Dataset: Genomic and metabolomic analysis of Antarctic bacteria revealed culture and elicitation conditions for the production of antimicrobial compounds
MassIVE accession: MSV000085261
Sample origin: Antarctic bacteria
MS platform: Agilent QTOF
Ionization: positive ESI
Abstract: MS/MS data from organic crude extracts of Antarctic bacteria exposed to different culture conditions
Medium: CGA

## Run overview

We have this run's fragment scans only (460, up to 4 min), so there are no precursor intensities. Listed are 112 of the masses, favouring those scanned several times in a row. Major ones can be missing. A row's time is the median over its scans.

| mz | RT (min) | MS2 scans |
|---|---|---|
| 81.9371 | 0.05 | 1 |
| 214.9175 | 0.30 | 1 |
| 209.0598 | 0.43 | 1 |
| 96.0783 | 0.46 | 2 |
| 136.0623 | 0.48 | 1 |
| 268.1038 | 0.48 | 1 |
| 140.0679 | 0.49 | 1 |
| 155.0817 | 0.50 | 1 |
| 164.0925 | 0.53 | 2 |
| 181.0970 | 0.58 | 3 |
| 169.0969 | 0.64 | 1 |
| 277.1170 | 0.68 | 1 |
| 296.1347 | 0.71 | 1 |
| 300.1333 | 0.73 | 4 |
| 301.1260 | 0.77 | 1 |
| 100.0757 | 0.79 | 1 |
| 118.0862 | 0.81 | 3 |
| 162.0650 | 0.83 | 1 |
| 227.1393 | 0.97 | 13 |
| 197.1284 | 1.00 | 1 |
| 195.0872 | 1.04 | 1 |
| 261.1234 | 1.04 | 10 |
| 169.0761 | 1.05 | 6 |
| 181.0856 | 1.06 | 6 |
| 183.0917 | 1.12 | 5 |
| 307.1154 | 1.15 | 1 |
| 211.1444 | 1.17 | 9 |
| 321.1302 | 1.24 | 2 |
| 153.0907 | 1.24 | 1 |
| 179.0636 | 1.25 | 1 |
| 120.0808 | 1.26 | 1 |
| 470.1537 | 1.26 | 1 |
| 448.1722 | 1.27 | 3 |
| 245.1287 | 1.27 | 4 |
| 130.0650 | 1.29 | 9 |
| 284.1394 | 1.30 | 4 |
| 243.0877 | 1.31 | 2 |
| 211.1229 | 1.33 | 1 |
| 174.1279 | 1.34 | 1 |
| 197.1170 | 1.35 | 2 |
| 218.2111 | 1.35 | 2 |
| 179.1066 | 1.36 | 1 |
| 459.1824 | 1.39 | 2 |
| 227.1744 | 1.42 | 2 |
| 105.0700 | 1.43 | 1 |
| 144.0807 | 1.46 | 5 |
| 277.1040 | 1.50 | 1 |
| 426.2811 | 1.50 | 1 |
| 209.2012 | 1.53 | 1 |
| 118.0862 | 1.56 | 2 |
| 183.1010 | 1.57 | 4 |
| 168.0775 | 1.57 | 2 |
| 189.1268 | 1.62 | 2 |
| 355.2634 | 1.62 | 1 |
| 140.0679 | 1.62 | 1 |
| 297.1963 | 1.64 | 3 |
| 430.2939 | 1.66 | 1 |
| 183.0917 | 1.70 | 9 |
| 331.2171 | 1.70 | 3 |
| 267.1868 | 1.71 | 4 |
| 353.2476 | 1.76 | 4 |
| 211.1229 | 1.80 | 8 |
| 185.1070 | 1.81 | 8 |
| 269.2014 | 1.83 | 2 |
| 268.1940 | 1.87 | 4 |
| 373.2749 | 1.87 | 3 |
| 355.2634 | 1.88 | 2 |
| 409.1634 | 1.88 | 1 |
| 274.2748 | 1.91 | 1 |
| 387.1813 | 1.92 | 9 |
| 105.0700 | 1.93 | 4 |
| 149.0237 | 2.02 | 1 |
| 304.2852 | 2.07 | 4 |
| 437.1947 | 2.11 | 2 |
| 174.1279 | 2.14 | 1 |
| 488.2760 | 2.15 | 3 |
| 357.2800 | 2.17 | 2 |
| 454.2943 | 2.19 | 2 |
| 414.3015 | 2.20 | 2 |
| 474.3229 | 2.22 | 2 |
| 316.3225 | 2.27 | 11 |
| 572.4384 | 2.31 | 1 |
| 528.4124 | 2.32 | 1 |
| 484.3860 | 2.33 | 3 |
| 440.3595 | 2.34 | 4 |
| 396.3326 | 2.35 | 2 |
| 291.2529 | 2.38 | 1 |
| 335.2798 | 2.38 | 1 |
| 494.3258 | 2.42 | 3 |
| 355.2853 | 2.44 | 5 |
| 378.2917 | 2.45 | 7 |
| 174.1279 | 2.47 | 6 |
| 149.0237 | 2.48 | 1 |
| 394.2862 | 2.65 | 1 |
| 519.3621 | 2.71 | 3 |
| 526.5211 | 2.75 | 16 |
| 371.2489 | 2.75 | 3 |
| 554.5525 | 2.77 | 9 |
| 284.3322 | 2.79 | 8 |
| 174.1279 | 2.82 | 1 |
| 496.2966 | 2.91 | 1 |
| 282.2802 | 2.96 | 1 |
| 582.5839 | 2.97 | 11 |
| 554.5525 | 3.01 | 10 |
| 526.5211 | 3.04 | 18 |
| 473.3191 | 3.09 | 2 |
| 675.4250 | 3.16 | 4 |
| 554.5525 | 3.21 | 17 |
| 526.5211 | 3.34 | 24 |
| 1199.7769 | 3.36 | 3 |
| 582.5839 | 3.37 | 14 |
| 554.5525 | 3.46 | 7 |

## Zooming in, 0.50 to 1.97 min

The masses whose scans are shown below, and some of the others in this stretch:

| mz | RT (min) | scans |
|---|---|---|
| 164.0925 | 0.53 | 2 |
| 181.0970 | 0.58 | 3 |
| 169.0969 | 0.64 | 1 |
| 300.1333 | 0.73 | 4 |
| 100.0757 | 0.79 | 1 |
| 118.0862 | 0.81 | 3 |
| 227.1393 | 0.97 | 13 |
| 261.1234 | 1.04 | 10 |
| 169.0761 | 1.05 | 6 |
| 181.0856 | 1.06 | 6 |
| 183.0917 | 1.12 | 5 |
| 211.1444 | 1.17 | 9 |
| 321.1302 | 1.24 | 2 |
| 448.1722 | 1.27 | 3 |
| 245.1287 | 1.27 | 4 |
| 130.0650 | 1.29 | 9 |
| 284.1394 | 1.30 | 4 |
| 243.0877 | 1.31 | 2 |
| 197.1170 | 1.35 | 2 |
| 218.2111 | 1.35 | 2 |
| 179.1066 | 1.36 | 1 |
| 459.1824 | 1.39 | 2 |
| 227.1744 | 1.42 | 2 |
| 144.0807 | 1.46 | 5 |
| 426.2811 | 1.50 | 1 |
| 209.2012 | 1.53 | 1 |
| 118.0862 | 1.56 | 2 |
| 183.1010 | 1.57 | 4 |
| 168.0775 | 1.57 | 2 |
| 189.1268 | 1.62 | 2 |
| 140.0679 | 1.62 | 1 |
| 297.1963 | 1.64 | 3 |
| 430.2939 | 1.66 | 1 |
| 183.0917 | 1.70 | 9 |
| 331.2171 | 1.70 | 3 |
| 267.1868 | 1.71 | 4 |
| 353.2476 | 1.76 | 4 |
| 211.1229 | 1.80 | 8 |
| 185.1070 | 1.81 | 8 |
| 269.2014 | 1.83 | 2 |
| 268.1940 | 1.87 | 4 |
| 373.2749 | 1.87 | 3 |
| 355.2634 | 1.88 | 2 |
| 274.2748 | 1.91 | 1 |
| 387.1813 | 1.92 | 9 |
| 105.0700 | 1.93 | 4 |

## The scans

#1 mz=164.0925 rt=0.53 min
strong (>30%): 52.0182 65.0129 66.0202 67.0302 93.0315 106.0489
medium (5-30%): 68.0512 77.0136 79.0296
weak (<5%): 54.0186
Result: Ion C7H10N5+, likely [M+H]+ of C7H9N5; structure open. (p = 0.96).
Fragment ions:
79.0296 C4H3N2+ (loss of C3H7N3)
77.0136 C4HN2+ (loss of C3H9N3)
67.0302 C3H3N2+ (loss of C4H7N3)
65.0129 C3HN2+ (loss of C4H9N3)
52.0182 C3H2N+
Possible structures (probability):
0.46 6-dimethylaminopurine, CN(C)c1ncnc2nc[nH]c12 as [M+H]+
0.04 1,3-dimethyl-7H-purin-3-ium-6-imine, Cn1c[n+](C)c2nc[nH]c2c1=N as [M]+
0.03 9-Ethyladenine, CCn1cnc2c(N)ncnc21 as [M+H]+
0.47 not listed

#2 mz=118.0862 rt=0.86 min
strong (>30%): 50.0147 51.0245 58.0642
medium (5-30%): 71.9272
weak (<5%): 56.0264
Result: Ion formula C5H12NO2+; adduct and structure open. (p = 0.91).
Fragment ions:
58.0642 C3H8N+ (loss of C2H4O2)

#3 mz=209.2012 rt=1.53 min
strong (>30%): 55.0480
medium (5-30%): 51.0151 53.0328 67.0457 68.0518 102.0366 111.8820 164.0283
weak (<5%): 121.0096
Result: Ion formula probably C13H25N2+. A better scan would help confirm this. Some main peaks are unassigned, so the spectrum may be mixed.

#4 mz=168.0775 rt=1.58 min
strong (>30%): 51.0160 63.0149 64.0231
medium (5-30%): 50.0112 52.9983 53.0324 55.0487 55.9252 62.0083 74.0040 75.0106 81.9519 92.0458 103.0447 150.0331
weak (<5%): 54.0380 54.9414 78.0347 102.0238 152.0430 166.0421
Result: Ion formula probably C7H10N3O2+. A better scan would help confirm this. Some main peaks are unassigned, so the spectrum may be mixed.

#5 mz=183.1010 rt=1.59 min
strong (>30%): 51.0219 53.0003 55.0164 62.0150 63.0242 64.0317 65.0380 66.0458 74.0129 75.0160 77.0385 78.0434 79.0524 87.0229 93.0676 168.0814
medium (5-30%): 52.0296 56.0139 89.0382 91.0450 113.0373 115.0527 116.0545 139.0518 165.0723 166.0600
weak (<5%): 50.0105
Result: Ion C10H15O3+, likely [M+H]+ of C10H14O3; structure open. (p = 0.83).
Fragment ions:
115.0527 C9H7+
113.0373 C9H5+
89.0382 C7H5+
79.0524 C6H7+
77.0385 C6H5+
65.0380 C5H5+
63.0242 C5H3+
55.0164 C3H3O+
51.0219 C4H3+

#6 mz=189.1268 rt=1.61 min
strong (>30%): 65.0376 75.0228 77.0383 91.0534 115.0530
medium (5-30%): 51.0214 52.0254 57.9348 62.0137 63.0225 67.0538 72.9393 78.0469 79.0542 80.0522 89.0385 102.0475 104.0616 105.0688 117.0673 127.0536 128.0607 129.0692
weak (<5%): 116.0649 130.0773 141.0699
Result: Ion formula probably C13H17O+. This spectrum alone may not be enough to confirm it. (p = 0.53).
Fragment ions:
129.0692 C10H9+ (loss of C3H8O)
127.0536 C10H7+
115.0530 C9H7+ (loss of C4H10O)
105.0688 C8H9+ (loss of C5H8O)
91.0534 C7H7+ (loss of C6H10O)
89.0385 C7H5+
79.0542 C6H7+
77.0383 C6H5+
67.0538 C5H7+
65.0376 C5H5+
63.0225 C5H3+
51.0214 C4H3+

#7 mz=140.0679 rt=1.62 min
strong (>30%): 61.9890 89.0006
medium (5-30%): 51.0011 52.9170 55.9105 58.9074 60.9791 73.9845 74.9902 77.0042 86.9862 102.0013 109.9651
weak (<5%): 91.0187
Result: Ion formula C5H11NNaO2+; adduct and structure open. Another ion of the same compound would help confirm this. Some main peaks are unassigned, so the spectrum may be mixed.

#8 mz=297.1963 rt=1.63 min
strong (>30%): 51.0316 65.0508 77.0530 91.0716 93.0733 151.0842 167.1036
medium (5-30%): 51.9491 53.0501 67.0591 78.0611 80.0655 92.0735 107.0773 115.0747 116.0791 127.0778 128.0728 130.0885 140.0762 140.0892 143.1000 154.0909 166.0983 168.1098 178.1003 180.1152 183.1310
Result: Ion formula C19H25N2O+; adduct and structure open. A better scan would help confirm this. Some main peaks are unassigned, so the spectrum may be mixed.

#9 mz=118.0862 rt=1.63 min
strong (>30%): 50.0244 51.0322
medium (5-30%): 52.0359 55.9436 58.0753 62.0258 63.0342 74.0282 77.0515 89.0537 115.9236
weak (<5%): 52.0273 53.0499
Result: Ion formula C5H12NO2+; adduct and structure open.

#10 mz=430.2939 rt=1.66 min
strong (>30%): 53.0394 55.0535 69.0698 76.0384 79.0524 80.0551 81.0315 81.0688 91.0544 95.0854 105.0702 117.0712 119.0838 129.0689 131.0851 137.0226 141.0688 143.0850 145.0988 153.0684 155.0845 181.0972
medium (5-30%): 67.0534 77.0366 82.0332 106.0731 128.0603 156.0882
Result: Ion formula probably C26H40NO4+. (p = 0.79).
Fragment ions:
155.0845 C12H11+
153.0684 C12H9+
143.0850 C11H11+
141.0688 C11H9+
137.0226 C7H5O3+
131.0851 C10H11+
129.0689 C10H9+
119.0838 C9H11+
105.0702 C8H9+
95.0854 C7H11+
91.0544 C7H7+
81.0688 C6H9+
79.0524 C6H7+
76.0384 C2H6NO2+
69.0698 C5H9+
67.0534 C5H7+
55.0535 C4H7+
53.0394 C4H5+

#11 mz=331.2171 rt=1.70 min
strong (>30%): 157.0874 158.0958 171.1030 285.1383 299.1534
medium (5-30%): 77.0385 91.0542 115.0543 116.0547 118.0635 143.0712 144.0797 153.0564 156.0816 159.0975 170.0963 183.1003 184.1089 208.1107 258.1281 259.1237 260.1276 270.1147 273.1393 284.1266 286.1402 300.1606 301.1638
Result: Tentatively CN1C(=CC2=[N+](C)c3ccccc3C2(C)C)C(C)(C)c2ccccc21 (C23H27N2, [M]+). (p = 0.59).
Fragment ions:
273.1393 C19H17N2+ (loss of C4H10)
259.1237 C18H15N2+ (loss of C5H12)
258.1281 C19H16N+ (loss of C4H11N)
208.1107 C15H14N+
170.0963 C12H12N+
158.0958 C11H12N+
156.0816 C11H10N+
144.0797 C10H10N+
118.0635 C8H8N+
115.0543 C9H7+
91.0542 C7H7+
77.0385 C6H5+
Possible structures for C23H27N2 [M]+ (probability):
0.59 CN1C(=CC2=[N+](C)c3ccccc3C2(C)C)C(C)(C)c2ccccc21
0.41 not listed

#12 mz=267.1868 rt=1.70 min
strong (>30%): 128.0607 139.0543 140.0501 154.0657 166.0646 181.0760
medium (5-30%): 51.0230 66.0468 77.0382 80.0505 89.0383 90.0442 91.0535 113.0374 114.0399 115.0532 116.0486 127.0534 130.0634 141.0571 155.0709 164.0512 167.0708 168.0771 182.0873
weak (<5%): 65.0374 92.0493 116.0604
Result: Reads as calcium adduct ion (CaC14H29NO+). (p = 0.55)

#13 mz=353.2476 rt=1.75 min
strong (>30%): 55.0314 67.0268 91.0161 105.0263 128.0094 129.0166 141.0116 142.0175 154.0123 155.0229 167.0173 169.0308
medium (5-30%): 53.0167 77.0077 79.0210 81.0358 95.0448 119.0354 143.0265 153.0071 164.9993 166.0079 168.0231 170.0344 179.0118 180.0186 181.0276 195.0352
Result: Ion formula C24H33O2+; adduct and structure open. A better scan would help confirm this. Some main peaks are unassigned, so the spectrum may be mixed.

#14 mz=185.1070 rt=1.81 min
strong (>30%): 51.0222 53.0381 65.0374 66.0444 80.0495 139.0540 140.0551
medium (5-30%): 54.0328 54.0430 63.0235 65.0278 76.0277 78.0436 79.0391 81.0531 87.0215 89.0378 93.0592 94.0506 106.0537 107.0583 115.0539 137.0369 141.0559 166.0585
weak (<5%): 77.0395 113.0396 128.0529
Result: Ion C12H13N2+, likely [M+H]+ of C12H12N2; structure open. (p = 0.97).
Fragment ions:
139.0540 C11H7+ (loss of CH6N2)
115.0539 C9H7+ (loss of C3H6N2)
113.0396 C9H5+ (loss of C3H8N2)
89.0378 C7H5+ (loss of C5H8N2)
80.0495 C5H6N+
77.0395 C6H5+
65.0374 C5H5+
63.0235 C5H3+
54.0328 C3H4N+
53.0381 C4H5+
51.0222 C4H3+

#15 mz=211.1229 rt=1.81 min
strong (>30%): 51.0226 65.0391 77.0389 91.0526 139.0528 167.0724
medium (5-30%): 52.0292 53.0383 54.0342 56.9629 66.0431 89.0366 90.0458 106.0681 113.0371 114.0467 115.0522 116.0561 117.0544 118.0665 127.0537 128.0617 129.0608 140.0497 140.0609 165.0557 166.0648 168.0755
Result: Ion C14H15N2+, likely [M+H]+ of C14H14N2; structure open. (p = 0.87).
Fragment ions:
166.0648 C12H8N+ (loss of C2H7N)
140.0497 C10H6N+ (loss of C4H9N)
139.0528 C11H7+ (loss of C3H8N2)
127.0537 C10H7+ (loss of C4H8N2)
115.0522 C9H7+ (loss of C5H8N2)
113.0371 C9H5+ (loss of C5H10N2)
91.0526 C7H7+
77.0389 C6H5+
65.0391 C5H5+
54.0342 C3H4N+
53.0383 C4H5+
51.0226 C4H3+
Possible structures for C14H14N2 [M+H]+ (probability):
0.07 N,N-diphenylaziridin-1-amine, c1ccc(N(c2ccccc2)N2CC2)cc1
0.05 2-ethenyl-1,1-diphenylhydrazine, C=CNN(c1ccccc1)c1ccccc1
0.88 not listed

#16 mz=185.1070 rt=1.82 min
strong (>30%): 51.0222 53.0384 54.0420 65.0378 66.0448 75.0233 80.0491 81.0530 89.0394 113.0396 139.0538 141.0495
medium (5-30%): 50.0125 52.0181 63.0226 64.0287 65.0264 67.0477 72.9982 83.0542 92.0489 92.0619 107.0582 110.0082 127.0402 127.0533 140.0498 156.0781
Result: Ion C12H13N2+, likely [M+H]+ of C12H12N2; structure open. (p = 0.97).
Fragment ions:
140.0498 C10H6N+ (loss of C2H7N)
139.0538 C11H7+ (loss of CH6N2)
127.0533 C10H7+ (loss of C2H6N2)
113.0396 C9H5+ (loss of C3H8N2)
92.0489 C6H6N+ (loss of C6H7N)
89.0394 C7H5+ (loss of C5H8N2)
80.0491 C5H6N+
65.0378 C5H5+
63.0226 C5H3+
53.0384 C4H5+
52.0181 C3H2N+
51.0222 C4H3+

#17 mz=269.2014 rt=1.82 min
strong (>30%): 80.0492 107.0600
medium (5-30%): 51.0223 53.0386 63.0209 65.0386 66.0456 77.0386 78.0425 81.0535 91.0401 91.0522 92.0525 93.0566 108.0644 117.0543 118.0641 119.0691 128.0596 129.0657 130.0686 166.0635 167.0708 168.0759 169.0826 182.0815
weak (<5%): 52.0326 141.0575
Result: Likely 6PPD, CC(C)CC(C)Nc1ccc(Nc2ccccc2)cc1 (C18H24N2, [M+H]+). (p = 0.87). Likely class: Organonitrogen compounds.
Fragment ions:
118.0641 C8H8N+
107.0600 C6H7N2+
80.0492 C5H6N+
77.0386 C6H5+ phenyl
65.0386 C5H5+
53.0386 C4H5+
51.0223 C4H3+
Possible structures for C18H24N2 [M+H]+ (probability):
0.87 6PPD, CC(C)CC(C)Nc1ccc(Nc2ccccc2)cc1
0.04 4-N-hexan-2-yl-1-N-phenylbenzene-1,4-diamine, CCCCC(C)Nc1ccc(Nc2ccccc2)cc1
0.09 not listed

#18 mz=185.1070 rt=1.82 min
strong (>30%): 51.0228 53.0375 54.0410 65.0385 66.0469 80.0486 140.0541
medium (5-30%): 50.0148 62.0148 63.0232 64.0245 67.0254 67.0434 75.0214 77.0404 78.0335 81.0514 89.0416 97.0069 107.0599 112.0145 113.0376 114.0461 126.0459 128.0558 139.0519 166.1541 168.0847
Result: Ion C12H13N2+, likely [M+H]+ of C12H12N2; structure open. (p = 0.98).
Fragment ions:
113.0376 C9H5+ (loss of C3H8N2)
107.0599 C6H7N2+ (loss of C6H6)
80.0486 C5H6N+
78.0335 C5H4N+
65.0385 C5H5+
63.0232 C5H3+
53.0375 C4H5+
51.0228 C4H3+

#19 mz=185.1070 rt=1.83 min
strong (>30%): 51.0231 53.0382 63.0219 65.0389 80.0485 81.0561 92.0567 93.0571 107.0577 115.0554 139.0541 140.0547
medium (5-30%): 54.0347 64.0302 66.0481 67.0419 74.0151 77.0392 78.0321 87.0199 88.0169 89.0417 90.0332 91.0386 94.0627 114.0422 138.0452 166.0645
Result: Ion formula C12H13N2+; adduct and structure open. (p = 1.00).
Fragment ions:
139.0541 C11H7+ (loss of CH6N2)
115.0554 C9H7+ (loss of C3H6N2)
90.0332 C6H4N+ (loss of C6H9N)
80.0485 C5H6N+
78.0321 C5H4N+
77.0392 C6H5+
65.0389 C5H5+
63.0219 C5H3+
54.0347 C3H4N+
53.0382 C4H5+
51.0231 C4H3+

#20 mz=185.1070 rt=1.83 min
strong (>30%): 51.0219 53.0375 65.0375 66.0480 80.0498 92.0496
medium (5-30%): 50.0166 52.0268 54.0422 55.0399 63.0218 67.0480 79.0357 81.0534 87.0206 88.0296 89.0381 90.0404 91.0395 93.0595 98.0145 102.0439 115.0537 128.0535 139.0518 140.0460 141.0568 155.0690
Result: Ion C12H13N2+, likely [M+H]+ of C12H12N2; structure open. (p = 0.96).
Fragment ions:
115.0537 C9H7+ (loss of C3H6N2)
92.0496 C6H6N+ (loss of C6H7N)
89.0381 C7H5+ (loss of C5H8N2)
80.0498 C5H6N+
65.0375 C5H5+
63.0218 C5H3+
53.0375 C4H5+
51.0219 C4H3+
Possible structures for C12H12N2 [M+H]+ (probability):
0.08 N-Phenyl-1,4-benzenediamine, Nc1ccc(Nc2ccccc2)cc1
0.05 2-N-phenylbenzene-1,2-diamine, Nc1ccccc1Nc1ccccc1
0.87 not listed

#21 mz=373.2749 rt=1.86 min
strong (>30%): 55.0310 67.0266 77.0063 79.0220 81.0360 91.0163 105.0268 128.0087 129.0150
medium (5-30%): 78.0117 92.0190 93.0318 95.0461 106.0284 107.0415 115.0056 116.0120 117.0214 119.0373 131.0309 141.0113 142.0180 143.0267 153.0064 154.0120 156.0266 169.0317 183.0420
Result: Ion formula probably C24H37O3+. A better scan would help confirm this. Some main peaks are unassigned, so the spectrum may be mixed.

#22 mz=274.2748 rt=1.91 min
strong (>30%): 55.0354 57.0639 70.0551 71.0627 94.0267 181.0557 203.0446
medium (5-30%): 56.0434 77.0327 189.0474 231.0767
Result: Ion formula probably C16H36NO2+. A better scan would help confirm this. Some main peaks are unassigned, so the spectrum may be mixed.

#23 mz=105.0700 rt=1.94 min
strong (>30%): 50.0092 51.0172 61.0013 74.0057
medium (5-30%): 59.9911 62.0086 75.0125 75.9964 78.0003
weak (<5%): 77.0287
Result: Ion formula C8H9+; adduct and structure open. Some main peaks are unassigned, so the spectrum may be mixed.

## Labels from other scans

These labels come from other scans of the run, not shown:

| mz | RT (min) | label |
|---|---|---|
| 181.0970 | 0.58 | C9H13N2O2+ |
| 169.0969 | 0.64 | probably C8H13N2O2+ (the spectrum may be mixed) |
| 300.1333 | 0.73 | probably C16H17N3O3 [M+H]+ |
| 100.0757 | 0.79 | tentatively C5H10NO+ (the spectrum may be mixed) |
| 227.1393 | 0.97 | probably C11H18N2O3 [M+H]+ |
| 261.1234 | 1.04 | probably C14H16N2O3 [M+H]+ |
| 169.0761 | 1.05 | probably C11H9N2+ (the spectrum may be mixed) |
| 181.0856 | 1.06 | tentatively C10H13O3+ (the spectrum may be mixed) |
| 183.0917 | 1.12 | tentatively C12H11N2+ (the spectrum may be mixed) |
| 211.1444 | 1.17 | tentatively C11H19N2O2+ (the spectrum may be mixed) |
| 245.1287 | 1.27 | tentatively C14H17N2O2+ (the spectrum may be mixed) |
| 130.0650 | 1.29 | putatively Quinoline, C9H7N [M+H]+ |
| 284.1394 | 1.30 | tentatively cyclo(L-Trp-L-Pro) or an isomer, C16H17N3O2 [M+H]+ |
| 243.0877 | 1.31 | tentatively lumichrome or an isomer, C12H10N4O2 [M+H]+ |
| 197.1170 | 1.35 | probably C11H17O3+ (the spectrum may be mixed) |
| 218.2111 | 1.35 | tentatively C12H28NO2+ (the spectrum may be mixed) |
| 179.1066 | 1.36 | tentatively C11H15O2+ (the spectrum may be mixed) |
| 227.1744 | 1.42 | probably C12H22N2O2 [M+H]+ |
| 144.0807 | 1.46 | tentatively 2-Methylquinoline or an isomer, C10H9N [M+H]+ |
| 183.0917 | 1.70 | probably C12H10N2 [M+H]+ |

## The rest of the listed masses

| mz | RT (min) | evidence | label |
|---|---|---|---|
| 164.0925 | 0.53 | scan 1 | probably C7H9N5 [M+H]+ |
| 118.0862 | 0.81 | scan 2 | C5H12NO2+ |
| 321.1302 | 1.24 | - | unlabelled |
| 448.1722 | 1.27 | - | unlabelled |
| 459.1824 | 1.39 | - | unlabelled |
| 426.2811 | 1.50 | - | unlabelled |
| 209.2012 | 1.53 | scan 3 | tentatively C13H25N2+ (the spectrum may be mixed) |
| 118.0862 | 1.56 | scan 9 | probably C5H12NO2+ |
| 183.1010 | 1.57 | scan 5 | probably C10H14O3 [M+H]+ |
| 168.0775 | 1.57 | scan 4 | tentatively C7H10N3O2+ (the spectrum may be mixed) |
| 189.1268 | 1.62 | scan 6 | tentatively C13H17O+ |
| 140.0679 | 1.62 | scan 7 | probably C5H11NNaO2+ (the spectrum may be mixed) |
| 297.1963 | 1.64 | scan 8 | probably C19H25N2O+ (the spectrum may be mixed) |
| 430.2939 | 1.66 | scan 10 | tentatively C26H40NO4+ |
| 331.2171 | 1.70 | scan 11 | tentatively CN1C(=CC2=[N+](C)c3ccccc3C2(C)C)C(C)(C)c2ccccc21, C23H27N2 [M]+, usually a lab contaminant |
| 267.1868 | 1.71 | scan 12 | probably a calcium adduct ion |
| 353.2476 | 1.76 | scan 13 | probably C24H33O2+ (the spectrum may be mixed) |
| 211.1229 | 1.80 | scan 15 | probably C14H14N2 [M+H]+ |
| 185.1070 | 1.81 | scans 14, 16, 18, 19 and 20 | probably C12H12N2 [M+H]+ |
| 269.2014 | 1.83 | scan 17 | likely 6PPD, C18H24N2 [M+H]+, usually a lab contaminant |
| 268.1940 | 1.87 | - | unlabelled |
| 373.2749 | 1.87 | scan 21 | tentatively C24H37O3+ (the spectrum may be mixed) |
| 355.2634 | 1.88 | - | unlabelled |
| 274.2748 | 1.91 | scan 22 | tentatively C16H36NO2+ (the spectrum may be mixed) |
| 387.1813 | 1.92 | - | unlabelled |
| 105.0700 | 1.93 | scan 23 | probably C8H9+ (the spectrum may be mixed) |